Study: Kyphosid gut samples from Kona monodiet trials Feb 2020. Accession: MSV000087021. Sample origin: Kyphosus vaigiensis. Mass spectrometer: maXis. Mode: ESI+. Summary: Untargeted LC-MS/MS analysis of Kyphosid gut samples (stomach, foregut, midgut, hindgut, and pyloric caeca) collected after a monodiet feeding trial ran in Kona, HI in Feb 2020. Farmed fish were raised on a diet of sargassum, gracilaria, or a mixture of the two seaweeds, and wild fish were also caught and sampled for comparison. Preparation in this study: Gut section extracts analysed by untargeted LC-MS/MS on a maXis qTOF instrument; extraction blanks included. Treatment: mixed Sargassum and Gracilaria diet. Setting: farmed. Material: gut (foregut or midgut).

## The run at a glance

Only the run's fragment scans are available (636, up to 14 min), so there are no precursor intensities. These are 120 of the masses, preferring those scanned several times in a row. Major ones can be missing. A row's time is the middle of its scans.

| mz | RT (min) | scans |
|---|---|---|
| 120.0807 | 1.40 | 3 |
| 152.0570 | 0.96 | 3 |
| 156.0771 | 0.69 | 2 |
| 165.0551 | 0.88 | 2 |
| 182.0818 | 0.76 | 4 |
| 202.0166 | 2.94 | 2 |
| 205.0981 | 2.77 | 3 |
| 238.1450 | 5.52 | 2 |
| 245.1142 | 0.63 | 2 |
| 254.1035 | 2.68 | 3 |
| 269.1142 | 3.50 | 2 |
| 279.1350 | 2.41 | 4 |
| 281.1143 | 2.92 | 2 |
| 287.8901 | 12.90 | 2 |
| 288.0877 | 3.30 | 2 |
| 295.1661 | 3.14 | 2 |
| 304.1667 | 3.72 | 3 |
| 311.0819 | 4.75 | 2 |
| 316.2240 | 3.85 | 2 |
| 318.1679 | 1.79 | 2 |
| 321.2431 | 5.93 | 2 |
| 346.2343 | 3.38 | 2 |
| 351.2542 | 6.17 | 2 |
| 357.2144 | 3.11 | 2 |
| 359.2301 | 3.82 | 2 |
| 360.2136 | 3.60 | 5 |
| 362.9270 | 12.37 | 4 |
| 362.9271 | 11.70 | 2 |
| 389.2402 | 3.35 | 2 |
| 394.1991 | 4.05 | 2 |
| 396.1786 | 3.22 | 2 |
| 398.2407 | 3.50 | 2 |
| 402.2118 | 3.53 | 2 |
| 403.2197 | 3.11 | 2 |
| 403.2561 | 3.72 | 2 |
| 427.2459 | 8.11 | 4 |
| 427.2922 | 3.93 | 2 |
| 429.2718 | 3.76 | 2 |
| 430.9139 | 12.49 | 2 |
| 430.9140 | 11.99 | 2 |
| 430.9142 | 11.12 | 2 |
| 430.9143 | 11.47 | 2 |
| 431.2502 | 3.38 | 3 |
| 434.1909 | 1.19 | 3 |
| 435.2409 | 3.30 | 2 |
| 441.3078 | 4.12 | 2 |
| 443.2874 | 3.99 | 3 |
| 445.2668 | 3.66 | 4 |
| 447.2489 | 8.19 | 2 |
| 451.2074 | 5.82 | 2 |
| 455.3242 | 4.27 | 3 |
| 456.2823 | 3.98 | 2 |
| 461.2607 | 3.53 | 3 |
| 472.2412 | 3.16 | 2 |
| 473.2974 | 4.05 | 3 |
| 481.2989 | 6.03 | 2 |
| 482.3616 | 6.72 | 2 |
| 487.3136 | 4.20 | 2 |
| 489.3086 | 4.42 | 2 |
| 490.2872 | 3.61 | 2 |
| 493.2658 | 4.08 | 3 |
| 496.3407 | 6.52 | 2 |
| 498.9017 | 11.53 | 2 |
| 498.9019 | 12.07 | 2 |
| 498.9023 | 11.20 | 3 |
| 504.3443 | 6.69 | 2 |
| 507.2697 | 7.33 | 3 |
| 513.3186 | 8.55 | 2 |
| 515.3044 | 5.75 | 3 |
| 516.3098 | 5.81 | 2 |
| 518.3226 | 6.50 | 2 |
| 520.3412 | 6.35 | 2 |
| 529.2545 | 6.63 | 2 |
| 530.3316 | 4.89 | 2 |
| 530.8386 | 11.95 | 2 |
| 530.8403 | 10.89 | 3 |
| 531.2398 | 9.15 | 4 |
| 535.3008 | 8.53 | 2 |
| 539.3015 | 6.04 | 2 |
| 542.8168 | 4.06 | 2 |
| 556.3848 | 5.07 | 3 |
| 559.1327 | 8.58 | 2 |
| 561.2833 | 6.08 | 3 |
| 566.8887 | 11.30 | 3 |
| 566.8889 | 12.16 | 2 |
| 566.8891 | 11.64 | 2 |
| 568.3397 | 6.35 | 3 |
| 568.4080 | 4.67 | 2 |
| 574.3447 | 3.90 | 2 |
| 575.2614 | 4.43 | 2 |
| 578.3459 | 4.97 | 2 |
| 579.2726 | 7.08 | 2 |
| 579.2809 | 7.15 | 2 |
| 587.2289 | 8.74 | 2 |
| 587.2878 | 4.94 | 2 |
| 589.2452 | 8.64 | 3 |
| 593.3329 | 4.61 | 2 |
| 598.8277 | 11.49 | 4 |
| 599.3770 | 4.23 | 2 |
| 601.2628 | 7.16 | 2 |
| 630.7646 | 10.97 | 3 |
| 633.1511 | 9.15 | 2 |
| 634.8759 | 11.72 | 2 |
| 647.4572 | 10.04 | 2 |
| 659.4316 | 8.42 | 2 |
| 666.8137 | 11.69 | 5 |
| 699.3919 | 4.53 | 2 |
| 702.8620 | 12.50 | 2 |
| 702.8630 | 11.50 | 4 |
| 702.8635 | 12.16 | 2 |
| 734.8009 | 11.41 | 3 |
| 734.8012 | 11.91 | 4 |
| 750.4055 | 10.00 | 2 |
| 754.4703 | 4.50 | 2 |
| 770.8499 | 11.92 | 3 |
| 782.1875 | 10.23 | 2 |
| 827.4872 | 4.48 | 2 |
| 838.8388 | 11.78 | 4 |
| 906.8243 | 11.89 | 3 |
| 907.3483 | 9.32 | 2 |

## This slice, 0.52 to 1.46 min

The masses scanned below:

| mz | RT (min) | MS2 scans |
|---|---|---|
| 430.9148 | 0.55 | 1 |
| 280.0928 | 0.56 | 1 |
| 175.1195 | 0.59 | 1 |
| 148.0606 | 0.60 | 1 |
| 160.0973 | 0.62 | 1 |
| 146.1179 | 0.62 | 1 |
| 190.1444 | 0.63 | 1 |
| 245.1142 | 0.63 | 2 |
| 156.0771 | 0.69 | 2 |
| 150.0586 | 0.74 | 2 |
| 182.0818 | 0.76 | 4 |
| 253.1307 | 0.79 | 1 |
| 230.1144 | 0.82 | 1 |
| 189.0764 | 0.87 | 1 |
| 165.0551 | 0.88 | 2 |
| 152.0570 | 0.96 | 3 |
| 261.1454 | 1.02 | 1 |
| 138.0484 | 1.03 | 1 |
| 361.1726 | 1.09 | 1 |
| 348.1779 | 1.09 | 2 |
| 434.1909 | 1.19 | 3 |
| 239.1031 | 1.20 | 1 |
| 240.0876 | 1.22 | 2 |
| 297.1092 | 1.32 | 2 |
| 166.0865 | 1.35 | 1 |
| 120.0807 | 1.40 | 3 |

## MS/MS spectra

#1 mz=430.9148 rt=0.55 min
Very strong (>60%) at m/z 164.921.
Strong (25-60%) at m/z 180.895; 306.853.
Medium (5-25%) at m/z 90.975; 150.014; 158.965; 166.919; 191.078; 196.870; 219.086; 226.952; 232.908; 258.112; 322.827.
Likely salt cluster ion. (p = 0.80)

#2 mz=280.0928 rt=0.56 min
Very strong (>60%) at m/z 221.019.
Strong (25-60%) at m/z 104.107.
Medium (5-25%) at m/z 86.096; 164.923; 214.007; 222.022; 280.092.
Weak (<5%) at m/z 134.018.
Best structure, with high confidence: Glycero-3-phosphocholine, C[N+](C)(C)CCOP(=O)([O-])OCC(O)CO (C8H20NO6P, [M+Na]+). (p = 0.95).
Peak formulas, by exact mass:
86.096 C5H12N+ (loss of C3H8NaO6P)
104.107 C5H14NO+ choline
221.019 C5H11NaO6P+ from *CCOP(=O)([O-])OCC(O)CO
280.092 C8H20NNaO6P+ precursor
Structure candidates for C8H20NO6P [M+Na]+, most likely first:
Glycero-3-phosphocholine, C[N+](C)(C)CCOP(=O)([O-])OCC(O)CO 0.95
not listed 0.05

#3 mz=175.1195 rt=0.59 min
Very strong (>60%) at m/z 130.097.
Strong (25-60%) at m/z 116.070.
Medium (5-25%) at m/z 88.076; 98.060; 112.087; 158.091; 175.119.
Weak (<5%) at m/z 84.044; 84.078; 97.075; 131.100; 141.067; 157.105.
[M+H]+ of C6H14N4O2, probably Arginine, NC(N)=NCCCC(N)C(=O)O. (p = 0.90).
Peak formulas, by exact mass:
84.044 C4H6NO+ (loss of C2H9N3O)
88.076 C4H10NO+ (loss of C2H5N3O)
97.075 C5H9N2+ (loss of CH6N2O2)
98.060 C5H8NO+ (loss of CH7N3O)
112.087 C5H10N3+ (loss of CH5NO2)
116.070 C5H10NO2+ from *CCCC(N)C(=O)O
130.097 C5H12N3O+ (loss of CH3NO)
175.119 C6H15N4O2+ precursor
Structure candidates for C6H14N4O2 [M+H]+, most likely first:
Arginine, NC(N)=NCCCC(N)C(=O)O 0.90
not listed 0.10

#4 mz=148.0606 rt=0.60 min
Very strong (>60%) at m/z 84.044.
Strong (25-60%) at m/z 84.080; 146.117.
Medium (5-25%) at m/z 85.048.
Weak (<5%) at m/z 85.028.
Best structure, with high confidence: glutamic acid, NC(CCC(=O)O)C(=O)O (C5H9NO4, [M+H]+). (p = 0.96).
Peak formulas, by exact mass:
84.044 C4H6NO+ (loss of CH2O2 + H2O)
85.028 C4H5O2+ (loss of CH5NO2)
Structure candidates for C5H9NO4 [M+H]+, most likely first:
glutamic acid, NC(CCC(=O)O)C(=O)O 0.96
not listed 0.04

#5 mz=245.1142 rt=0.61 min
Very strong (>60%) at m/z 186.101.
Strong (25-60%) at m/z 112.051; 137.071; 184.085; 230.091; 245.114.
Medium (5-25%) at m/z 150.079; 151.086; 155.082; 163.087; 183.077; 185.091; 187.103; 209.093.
[M+H]+ of C10H16N2O5, probably Palythine, COC1=C(NCC(=O)O)CC(O)(CO)CC1=N. (p = 0.81). Likely class: Carboxylic acids and derivatives.
Peak formulas, by exact mass:
137.071 C7H9N2O+ (loss of C3H8O4)
150.079 C8H10N2O+•
151.086 C8H11N2O+ (loss of C2H6O4)
155.082 C7H11N2O2+ (loss of C3H6O3)
163.087 C9H11N2O+
184.085 C8H12N2O3+•
209.093 C10H13N2O3+ (loss of 2 H2O)
230.091 C9H14N2O5+•
245.114 C10H17N2O5+ precursor
Structure candidates for C10H16N2O5 [M+H]+, most likely first:
Palythine, COC1=C(NCC(=O)O)CC(O)(CO)CC1=N 0.81
not listed 0.19

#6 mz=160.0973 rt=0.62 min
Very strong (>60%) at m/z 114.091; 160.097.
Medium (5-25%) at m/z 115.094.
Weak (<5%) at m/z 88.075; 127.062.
Ion C7H14NO3+, likely [M+H]+ of C7H13NO3; structure open. (p = 0.99).
Peak formulas, by exact mass:
88.075 C4H10NO+ (loss of C3H4O2)
114.091 C6H12NO+ (loss of CH2O2)
160.097 C7H14NO3+ precursor
Structure candidates for C7H13NO3 [M+H]+, most likely first:
Betonicine, C[N+]1(C)CC(O)CC1C(=O)[O-] 0.26
1-ethyl-4-hydroxypyrrolidine-2-carboxylic acid, CCN1CC(O)CC1C(=O)O 0.06
4-hydroxy-1-methylpiperidine-2-carboxylic acid, CN1CCC(O)CC1C(=O)O 0.03
not listed 0.65

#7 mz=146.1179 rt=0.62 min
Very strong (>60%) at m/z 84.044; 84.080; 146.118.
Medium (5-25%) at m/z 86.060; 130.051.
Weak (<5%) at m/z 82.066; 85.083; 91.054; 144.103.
Ion formula C7H16NO2+; adduct and structure open. (p = 0.99).
Peak formulas, by exact mass:
84.044 C4H6NO+
84.080 C5H10N+ (loss of C2H6O2)
86.060 C4H8NO+ (loss of C3H8O)
146.118 C7H16NO2+ precursor

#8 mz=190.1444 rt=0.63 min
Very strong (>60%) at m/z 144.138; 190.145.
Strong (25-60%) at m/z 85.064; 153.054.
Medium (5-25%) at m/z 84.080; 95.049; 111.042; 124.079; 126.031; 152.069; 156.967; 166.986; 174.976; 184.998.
Ion C9H20NO3+, likely [M+H]+ of C9H19NO3; structure open. (p = 0.91).
Peak formulas, by exact mass:
84.080 C5H10N+ (loss of C4H10O3)
85.064 C5H9O+ (loss of C4H11NO2)
95.049 C6H7O+
144.138 C8H18NO+ (loss of CH2O2)
190.145 C9H20NO3+ precursor

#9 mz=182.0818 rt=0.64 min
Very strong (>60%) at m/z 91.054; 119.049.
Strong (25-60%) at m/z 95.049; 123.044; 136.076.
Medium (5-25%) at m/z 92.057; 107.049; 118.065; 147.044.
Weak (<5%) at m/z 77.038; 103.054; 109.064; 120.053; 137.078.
Putatively Tyrosine (C9H11NO3, [M+H]+): O=C(O)C(N)Cc1ccc(O)cc1.
Peak formulas, by exact mass:
77.038 C6H5+ phenyl
91.054 C7H7+ benzyl/tropylium
95.049 C6H7O+ from *c1ccc(O)cc1
103.054 C8H7+ (loss of CH5NO3)
107.049 C7H7O+ hydroxybenzyl
109.064 C7H9O+ from *Cc1ccc(O)cc1
118.065 C8H8N+ (loss of CH2O2 + H2O)
119.049 C8H7O+ (loss of CH5NO2)
123.044 C7H7O2+ (loss of C2H5NO)
136.076 C8H10NO+ tyrosine immonium
147.044 C9H7O2+ (loss of H2O + NH3)

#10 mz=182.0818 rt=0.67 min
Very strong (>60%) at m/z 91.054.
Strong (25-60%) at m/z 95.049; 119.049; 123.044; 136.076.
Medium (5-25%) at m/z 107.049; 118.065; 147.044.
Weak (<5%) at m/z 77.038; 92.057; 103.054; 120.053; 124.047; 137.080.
[M+H]+, C9H11NO3, NC(Cc1ccc(O)cc1)C(=O)O, Tyrosine [level 2].
Peak formulas, by exact mass:
77.038 C6H5+ phenyl
91.054 C7H7+ benzyl/tropylium
95.049 C6H7O+ from *c1ccc(O)cc1
103.054 C8H7+ (loss of CH5NO3)
107.049 C7H7O+ hydroxybenzyl
118.065 C8H8N+ (loss of CH2O2 + H2O)
119.049 C8H7O+ (loss of CH5NO2)
123.044 C7H7O2+ (loss of C2H5NO)
136.076 C8H10NO+ tyrosine immonium
147.044 C9H7O2+ (loss of H2O + NH3)

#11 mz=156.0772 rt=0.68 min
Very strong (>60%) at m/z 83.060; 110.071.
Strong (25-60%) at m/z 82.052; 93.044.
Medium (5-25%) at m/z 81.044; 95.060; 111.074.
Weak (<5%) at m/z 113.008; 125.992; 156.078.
C6H9N3O2, seen as [M+H]+. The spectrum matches histidine, NC(Cc1cnc[nH]1)C(=O)O (MSI level 2).
Peak formulas, by exact mass:
81.044 C4H5N2+ from *Cc1cnc[nH]1
83.060 C4H7N2+ from *Cc1cnc[nH]1
93.044 C5H5N2+ (loss of CH5NO2)
95.060 C5H7N2+ (loss of CH3NO2)
110.071 C5H8N3+ histidine immonium
156.078 C6H10N3O2+ precursor

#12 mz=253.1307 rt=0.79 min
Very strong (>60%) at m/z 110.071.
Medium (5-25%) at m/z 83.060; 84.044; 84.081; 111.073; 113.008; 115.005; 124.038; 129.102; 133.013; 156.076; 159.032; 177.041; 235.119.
Tentatively Histidylproline, NC(Cc1c[nH]cn1)C(=O)N1CCCC1C(=O)O or a related isomer (C11H16N4O3, [M+H]+). A better scan would help confirm this. (p = 0.54).
Peak formulas, by exact mass:
83.060 C4H7N2+ (loss of C7H10N2O3)
84.044 C4H6NO+ (loss of C7H11N3O2)
84.081 C5H10N+ (loss of C6H7N3O3)
110.071 C5H8N3+ (loss of C6H9NO3)
129.102 C6H13N2O+ (loss of C5H4N2O2)
156.076 C6H10N3O2+ (loss of C5H7NO)
177.041 C9H7NO3+•
235.119 C11H15N4O2+ (loss of H2O)
Structure candidates for C11H16N4O3 [M+H]+, most likely first:
Histidylproline, NC(Cc1c[nH]cn1)C(=O)N1CCCC1C(=O)O 0.44
Pro-His, O=C(O)C(Cc1cnc[nH]1)NC(=O)C1CCCN1 0.03
not listed 0.53

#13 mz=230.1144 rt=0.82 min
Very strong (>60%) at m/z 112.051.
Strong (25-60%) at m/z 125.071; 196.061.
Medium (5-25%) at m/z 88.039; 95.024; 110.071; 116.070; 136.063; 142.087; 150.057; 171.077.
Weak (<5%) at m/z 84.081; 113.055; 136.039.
Tentatively asparagylproline, NC(=O)CC(N)C(=O)N1CCCC1C(=O)O or a related isomer (C9H15N3O4, [M+H]+). (p = 0.50).
Peak formulas, by exact mass:
84.081 C5H10N+ (loss of C4H6N2O4)
88.039 C3H6NO2+ (loss of C6H10N2O2)
95.024 C4H3N2O+ (loss of C5H13NO3)
110.071 C5H8N3+ (loss of C4H8O4)
112.051 C4H6N3O+ (loss of C5H10O3)
116.070 C5H10NO2+ (loss of C4H6N2O2)
125.071 C6H9N2O+ (loss of C3H7NO3)
136.039 C7H6NO2+

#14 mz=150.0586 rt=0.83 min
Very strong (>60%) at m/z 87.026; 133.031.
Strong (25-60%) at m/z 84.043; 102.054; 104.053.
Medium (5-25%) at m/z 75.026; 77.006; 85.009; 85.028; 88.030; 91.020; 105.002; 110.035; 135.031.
[M+H]+ of C5H11NO2S; best candidate, uncertain: Methionine, CSCCC(N)C(=O)O. (p = 0.62). Likely class: Carboxylic acids and derivatives.
Peak formulas, by exact mass:
75.026 C3H7S+ (loss of C2H5NO2)
77.006 C2H5OS+ (loss of C3H7NO)
85.028 C4H5O2+
87.026 C4H7S+ (loss of CH5NO2)
91.020 C3H7OS+ (loss of C2H5NO)
102.054 C4H8NO2+ (loss of CH4S)
104.053 C4H10NS+ (loss of CH2O2)
133.031 C5H9O2S+ (loss of NH3)
Structure candidates for C5H11NO2S [M+H]+, most likely first:
Methionine, CSCCC(N)C(=O)O 0.62
not listed 0.38

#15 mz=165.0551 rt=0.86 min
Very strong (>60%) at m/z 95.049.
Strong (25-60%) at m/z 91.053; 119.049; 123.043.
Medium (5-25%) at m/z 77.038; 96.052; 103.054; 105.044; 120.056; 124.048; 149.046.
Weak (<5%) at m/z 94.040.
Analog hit: Tropic acid | O=C(O)C(CO)c1ccccc1 | [M+H-H2O]+ | delta +15.9949 | +O. Ion formula C9H9O3+. The formula is firmer than the structure.
Peak formulas, by exact mass:
77.038 C6H5+ (loss of C3H4O3)
91.053 C7H7+ (loss of C2H2O3)
95.049 C6H7O+ (loss of C3H2O2)
103.054 C8H7+ (loss of CH2O3)
119.049 C8H7O+ (loss of CH2O2)
123.043 C7H7O2+ (loss of C2H2O)

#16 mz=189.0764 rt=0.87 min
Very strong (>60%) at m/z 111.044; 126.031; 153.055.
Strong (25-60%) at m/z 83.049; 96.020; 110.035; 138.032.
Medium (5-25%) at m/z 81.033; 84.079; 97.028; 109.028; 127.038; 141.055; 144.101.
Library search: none. Formula: undetermined. Mass differences fit 2 H2O to 153.055. By mass alone: 141.055 C7H9O3+.

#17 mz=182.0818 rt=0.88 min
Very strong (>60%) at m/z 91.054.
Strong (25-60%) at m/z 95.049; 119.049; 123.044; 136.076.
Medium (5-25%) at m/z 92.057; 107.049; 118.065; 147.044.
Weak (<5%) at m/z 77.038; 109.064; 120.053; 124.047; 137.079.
C9H11NO3, seen as [M+H]+. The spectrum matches Tyrosine, NC(Cc1ccc(O)cc1)C(=O)O (MSI level 2).
Peak formulas, by exact mass:
77.038 C6H5+ phenyl
91.054 C7H7+ benzyl/tropylium
95.049 C6H7O+ from *c1ccc(O)cc1
107.049 C7H7O+ hydroxybenzyl
109.064 C7H9O+ from *Cc1ccc(O)cc1
119.049 C8H7O+ (loss of CH5NO2)
123.044 C7H7O2+ (loss of C2H5NO)
136.076 C8H10NO+ tyrosine immonium
147.044 C9H7O2+ (loss of H2O + NH3)

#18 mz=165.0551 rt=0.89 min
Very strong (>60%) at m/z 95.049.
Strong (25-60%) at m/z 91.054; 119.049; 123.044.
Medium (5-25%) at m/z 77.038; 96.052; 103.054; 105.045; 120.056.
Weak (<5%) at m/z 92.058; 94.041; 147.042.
Ion formula C9H9O3+; adduct and structure open. (p = 1.00).
Peak formulas, by exact mass:
77.038 C6H5+ (loss of C3H4O3)
91.054 C7H7+ (loss of C2H2O3)
95.049 C6H7O+ (loss of C3H2O2)
103.054 C8H7+ (loss of CH2O3)
119.049 C8H7O+ (loss of CH2O2)
123.044 C7H7O2+ (loss of C2H2O)

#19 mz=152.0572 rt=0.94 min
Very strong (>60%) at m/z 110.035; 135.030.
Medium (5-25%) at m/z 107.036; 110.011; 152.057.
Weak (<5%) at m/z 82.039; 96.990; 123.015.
Ion formula C5H6N5O+; adduct and structure open. (p = 1.00).
Peak formulas, by exact mass:
82.039 C3H4N3+ (loss of C2H2N2O)
110.035 C4H4N3O+ (loss of CH2N2)
135.030 C5H3N4O+ (loss of NH3)
152.057 C5H6N5O+ precursor

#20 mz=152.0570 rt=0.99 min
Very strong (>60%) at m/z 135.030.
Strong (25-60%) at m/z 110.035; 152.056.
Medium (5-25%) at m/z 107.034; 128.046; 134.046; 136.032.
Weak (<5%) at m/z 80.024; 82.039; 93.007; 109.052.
Level 2: guanine | C5H5N5O | [M+H]+ | Nc1nc(=O)c2[nH]cnc2[nH]1 The isomer Isoguanine (Nc1nc(=O)[nH]c2nc[nH]c12) fits about as well.
Peak formulas, by exact mass:
109.052 C4H5N4+ (loss of HNCO)
110.035 C4H4N3O+ (loss of CH2N2)
134.046 C5H4N5+ (loss of H2O)
135.030 C5H3N4O+ (loss of NH3)
152.056 C5H6N5O+ precursor

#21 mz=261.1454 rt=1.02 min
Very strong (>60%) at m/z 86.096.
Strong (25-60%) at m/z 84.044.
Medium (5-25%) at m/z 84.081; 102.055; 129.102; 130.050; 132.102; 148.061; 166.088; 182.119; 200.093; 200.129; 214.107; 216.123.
Ion C11H21N2O5+, likely [M+H]+ of C11H20N2O5; structure open. (p = 0.99).
Peak formulas, by exact mass:
84.044 C4H6NO+ (loss of C7H15NO4)
84.081 C5H10N+ (loss of C6H11NO5)
86.096 C5H12N+ (loss of C6H9NO5)
102.055 C4H8NO2+ (loss of C7H13NO3)
129.102 C6H13N2O+ (loss of C5H8O4)
130.050 C5H8NO3+ (loss of C6H13NO2)
132.102 C6H14NO2+ (loss of C5H7NO3)
148.061 C5H10NO4+ (loss of C6H11NO)
200.129 C10H18NO3+ (loss of CH3NO2)
214.107 C10H16NO4+ (loss of CH5NO)
216.123 C10H18NO4+ (loss of CH3NO)

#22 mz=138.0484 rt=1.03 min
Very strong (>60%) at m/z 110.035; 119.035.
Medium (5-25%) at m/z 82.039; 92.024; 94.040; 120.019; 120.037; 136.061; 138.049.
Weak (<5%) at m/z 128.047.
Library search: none. Formula: undetermined.

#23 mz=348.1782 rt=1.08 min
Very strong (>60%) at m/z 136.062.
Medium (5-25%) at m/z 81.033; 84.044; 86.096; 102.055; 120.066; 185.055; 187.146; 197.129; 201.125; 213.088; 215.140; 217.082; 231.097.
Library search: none. Formula: undetermined. By mass alone: 120.066 C4H10NO3+, 102.055 C4H8NO2+, 86.096 C5H12N+, 84.044 C4H6NO+. Often a marker: 86.096 (leucine or isoleucine immonium); isomers are possible.

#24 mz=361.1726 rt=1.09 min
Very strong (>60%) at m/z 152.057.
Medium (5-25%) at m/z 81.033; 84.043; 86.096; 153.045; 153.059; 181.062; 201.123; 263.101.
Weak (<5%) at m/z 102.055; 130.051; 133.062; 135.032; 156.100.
Ion C14H25N4O7+, likely [M+H]+ of C14H24N4O7; structure open. A better scan would help confirm this. (p = 0.83).
Peak formulas, by exact mass:
81.033 C5H5O+
86.096 C5H12N+
102.055 C4H8NO2+
152.057 C7H8N2O2+•
201.123 C9H17N2O3+ (loss of C5H8N2O4)
263.101 C13H15N2O4+

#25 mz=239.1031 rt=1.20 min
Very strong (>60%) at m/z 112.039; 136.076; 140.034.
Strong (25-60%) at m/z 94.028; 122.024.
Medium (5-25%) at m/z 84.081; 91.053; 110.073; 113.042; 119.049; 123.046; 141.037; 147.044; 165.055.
Ion C11H15N2O4+, likely [M+H]+ of C11H14N2O4; structure open. (p = 0.95).
Peak formulas, by exact mass:
84.081 C5H10N+ (loss of C6H5NO4)
91.053 C7H7+ (loss of C4H8N2O4)
94.028 C5H4NO+ (loss of C6H11NO3)
112.039 C5H6NO2+ (loss of C6H9NO2)
119.049 C8H7O+ (loss of C3H8N2O3)
122.024 C6H4NO2+ (loss of C5H11NO2)
136.076 C8H10NO+ (loss of C3H5NO3)
140.034 C6H6NO3+ (loss of C5H9NO)
147.044 C9H7O2+ (loss of C2H8N2O2)
165.055 C9H9O3+ (loss of C2H6N2O)
Structure candidates for C11H14N2O4 [M+H]+, most likely first:
CC(C)C(NC(=O)c1ccc[nH]c1=O)C(=O)O 0.06
Gly-Tyr, NCC(=O)NC(Cc1ccc(O)cc1)C(=O)O 0.04
not listed 0.90

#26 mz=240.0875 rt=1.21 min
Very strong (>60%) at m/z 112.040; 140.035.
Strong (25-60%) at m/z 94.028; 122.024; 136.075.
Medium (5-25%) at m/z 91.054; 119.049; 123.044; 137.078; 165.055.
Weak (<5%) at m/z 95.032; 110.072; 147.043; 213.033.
Ion C11H14NO5+, likely [M+H]+ of C11H13NO5; structure open. (p = 0.95).
Peak formulas, by exact mass:
91.054 C7H7+ (loss of C4H7NO5)
94.028 C5H4NO+ (loss of C6H10O4)
112.040 C5H6NO2+ (loss of C6H8O3)
119.049 C8H7O+ (loss of C3H7NO4)
122.024 C6H4NO2+ (loss of C5H10O3)
123.044 C7H7O2+ (loss of C4H7NO3)
136.075 C8H10NO+ (loss of C3H4O4)
140.035 C6H6NO3+ (loss of C5H8O2)
147.043 C9H7O2+ (loss of C2H7NO3)
165.055 C9H9O3+ (loss of C2H5NO2)

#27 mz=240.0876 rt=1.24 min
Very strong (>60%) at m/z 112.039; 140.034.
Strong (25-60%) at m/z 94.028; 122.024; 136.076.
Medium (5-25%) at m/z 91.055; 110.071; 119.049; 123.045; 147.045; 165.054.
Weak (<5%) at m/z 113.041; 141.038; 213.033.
Ion C11H14NO5+, likely [M+H]+ of C11H13NO5; structure open. (p = 0.95).
Peak formulas, by exact mass:
91.055 C7H7+ (loss of C4H7NO5)
94.028 C5H4NO+ (loss of C6H10O4)
112.039 C5H6NO2+ (loss of C6H8O3)
119.049 C8H7O+ (loss of C3H7NO4)
122.024 C6H4NO2+ (loss of C5H10O3)
123.045 C7H7O2+ (loss of C4H7NO3)
136.076 C8H10NO+ (loss of C3H4O4)
140.034 C6H6NO3+ (loss of C5H8O2)
147.045 C9H7O2+ (loss of C2H7NO3)
165.054 C9H9O3+ (loss of C2H5NO2)

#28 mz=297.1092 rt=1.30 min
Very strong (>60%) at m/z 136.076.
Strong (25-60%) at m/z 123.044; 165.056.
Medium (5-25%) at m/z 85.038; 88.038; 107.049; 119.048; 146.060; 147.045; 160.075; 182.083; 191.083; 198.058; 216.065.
Tentatively Aspartyltyrosine, NC(CC(=O)O)C(=O)NC(Cc1ccc(O)cc1)C(=O)O or a related isomer (C13H16N2O6, [M+H]+). (p = 0.70).
Peak formulas, by exact mass:
107.049 C7H7O+ (loss of C6H10N2O5)
119.048 C8H7O+ (loss of C5H10N2O5)
123.044 C7H7O2+ (loss of C6H10N2O4)
136.076 C8H10NO+ (loss of C5H7NO5)
146.060 C9H8NO+ (loss of C4H9NO5)
160.075 C10H10NO+ (loss of C3H7NO5)
216.065 C12H10NO3+

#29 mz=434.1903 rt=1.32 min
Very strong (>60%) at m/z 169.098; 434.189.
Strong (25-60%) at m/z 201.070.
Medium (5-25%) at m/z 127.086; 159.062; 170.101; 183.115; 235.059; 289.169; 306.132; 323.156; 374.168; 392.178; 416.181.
Best ion formula, uncertain: C17H32N5O4S2+. (p = 0.53).
Peak formulas, by exact mass:
127.086 C6H11N2O+
169.098 C8H13N2O2+
235.059 C10H9N3O4+•
289.169 C12H25N4O2S+ (loss of C5H7NO2S)
323.156 C12H27N4O2S2+ (loss of C5H5NO2)
374.168 C15H28N5O2S2+ (loss of C2H4O2)
392.178 C15H30N5O3S2+ (loss of C2H2O)
434.189 C17H32N5O4S2+ precursor

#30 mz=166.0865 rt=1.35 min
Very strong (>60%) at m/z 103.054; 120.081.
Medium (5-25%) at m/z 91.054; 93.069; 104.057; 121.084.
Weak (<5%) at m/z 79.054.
Putatively Phenylalanine (C9H11NO2, [M+H]+): NC(Cc1ccccc1)C(=O)O.
Peak formulas, by exact mass:
79.054 C6H7+ from *c1ccccc1
91.054 C7H7+ benzyl/tropylium
93.069 C7H9+ from *Cc1ccccc1
103.054 C8H7+ (loss of CH5NO2)
120.081 C8H10N+ phenylalanine immonium

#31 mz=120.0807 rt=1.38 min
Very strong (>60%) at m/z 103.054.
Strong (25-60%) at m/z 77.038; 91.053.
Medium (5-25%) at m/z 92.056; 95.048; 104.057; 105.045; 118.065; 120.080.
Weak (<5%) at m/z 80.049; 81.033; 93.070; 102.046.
Ion formula C8H10N+; adduct and structure open. Possibly formed in the source. (p = 1.00).
Peak formulas, by exact mass:
77.038 C6H5+ (loss of C2H5N)
80.049 C5H6N+ (loss of C3H4)
91.053 C7H7+ (loss of CH3N)
93.070 C7H9+ (loss of HCN)
103.054 C8H7+ (loss of NH3)
120.080 C8H10N+ precursor

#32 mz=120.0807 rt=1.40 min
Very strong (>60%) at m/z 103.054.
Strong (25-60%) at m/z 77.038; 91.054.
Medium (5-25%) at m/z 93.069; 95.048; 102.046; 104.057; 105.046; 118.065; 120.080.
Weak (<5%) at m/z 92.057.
Ion formula C8H10N+; adduct and structure open. Possibly formed in the source. (p = 1.00).
Peak formulas, by exact mass:
77.038 C6H5+ (loss of C2H5N)
91.054 C7H7+ (loss of CH3N)
93.069 C7H9+ (loss of HCN)
103.054 C8H7+ (loss of NH3)
120.080 C8H10N+ precursor

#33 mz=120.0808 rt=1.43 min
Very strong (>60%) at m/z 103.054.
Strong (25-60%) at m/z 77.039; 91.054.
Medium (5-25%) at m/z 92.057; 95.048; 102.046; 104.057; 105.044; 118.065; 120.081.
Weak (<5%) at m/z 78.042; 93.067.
Ion formula C8H10N+; adduct and structure open. (p = 1.00).
Peak formulas, by exact mass:
77.039 C6H5+ (loss of C2H5N)
91.054 C7H7+ (loss of CH3N)
102.046 C8H6+•
103.054 C8H7+ (loss of NH3)
120.081 C8H10N+ precursor

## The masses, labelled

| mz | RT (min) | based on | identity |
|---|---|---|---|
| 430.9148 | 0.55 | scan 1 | probably a salt cluster ion |
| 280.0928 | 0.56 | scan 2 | Glycero-3-phosphocholine, C8H20NO6P [M+Na]+ |
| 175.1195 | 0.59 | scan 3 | likely Arginine, C6H14N4O2 [M+H]+ |
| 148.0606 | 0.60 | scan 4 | glutamic acid, C5H9NO4 [M+H]+ |
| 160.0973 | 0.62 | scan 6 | probably C7H13NO3 [M+H]+ |
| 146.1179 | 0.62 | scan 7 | C7H16NO2+ |
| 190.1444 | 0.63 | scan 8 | probably C9H19NO3 [M+H]+ |
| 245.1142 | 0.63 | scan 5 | likely Palythine, C10H16N2O5 [M+H]+ |
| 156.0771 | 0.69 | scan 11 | putatively histidine, C6H9N3O2 [M+H]+ |
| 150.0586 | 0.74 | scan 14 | tentatively Methionine, C5H11NO2S [M+H]+ |
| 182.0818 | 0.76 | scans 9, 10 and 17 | putatively Tyrosine, C9H11NO3 [M+H]+ |
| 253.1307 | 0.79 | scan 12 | tentatively Histidylproline or an isomer, C11H16N4O3 [M+H]+ |
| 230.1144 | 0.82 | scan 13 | tentatively asparagylproline or an isomer, C9H15N3O4 [M+H]+ |
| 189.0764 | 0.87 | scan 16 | unknown |
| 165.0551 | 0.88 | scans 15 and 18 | C9H9O3+ |
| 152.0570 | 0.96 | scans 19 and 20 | putatively guanine or an isomer, C5H5N5O [M+H]+ |
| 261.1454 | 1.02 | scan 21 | probably C11H20N2O5 [M+H]+ |
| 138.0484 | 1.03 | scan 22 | unknown |
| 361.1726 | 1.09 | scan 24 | probably C14H24N4O7 [M+H]+ |
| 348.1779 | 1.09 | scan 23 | unknown |
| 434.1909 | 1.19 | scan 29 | tentatively C17H32N5O4S2+ |
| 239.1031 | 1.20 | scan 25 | probably C11H14N2O4 [M+H]+ |
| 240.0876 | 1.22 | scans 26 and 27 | probably C11H13NO5 [M+H]+ |
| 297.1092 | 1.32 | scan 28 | tentatively Aspartyltyrosine or an isomer, C13H16N2O6 [M+H]+ |
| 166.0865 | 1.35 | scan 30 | putatively Phenylalanine, C9H11NO2 [M+H]+ |
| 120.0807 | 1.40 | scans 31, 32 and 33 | C8H10N+ |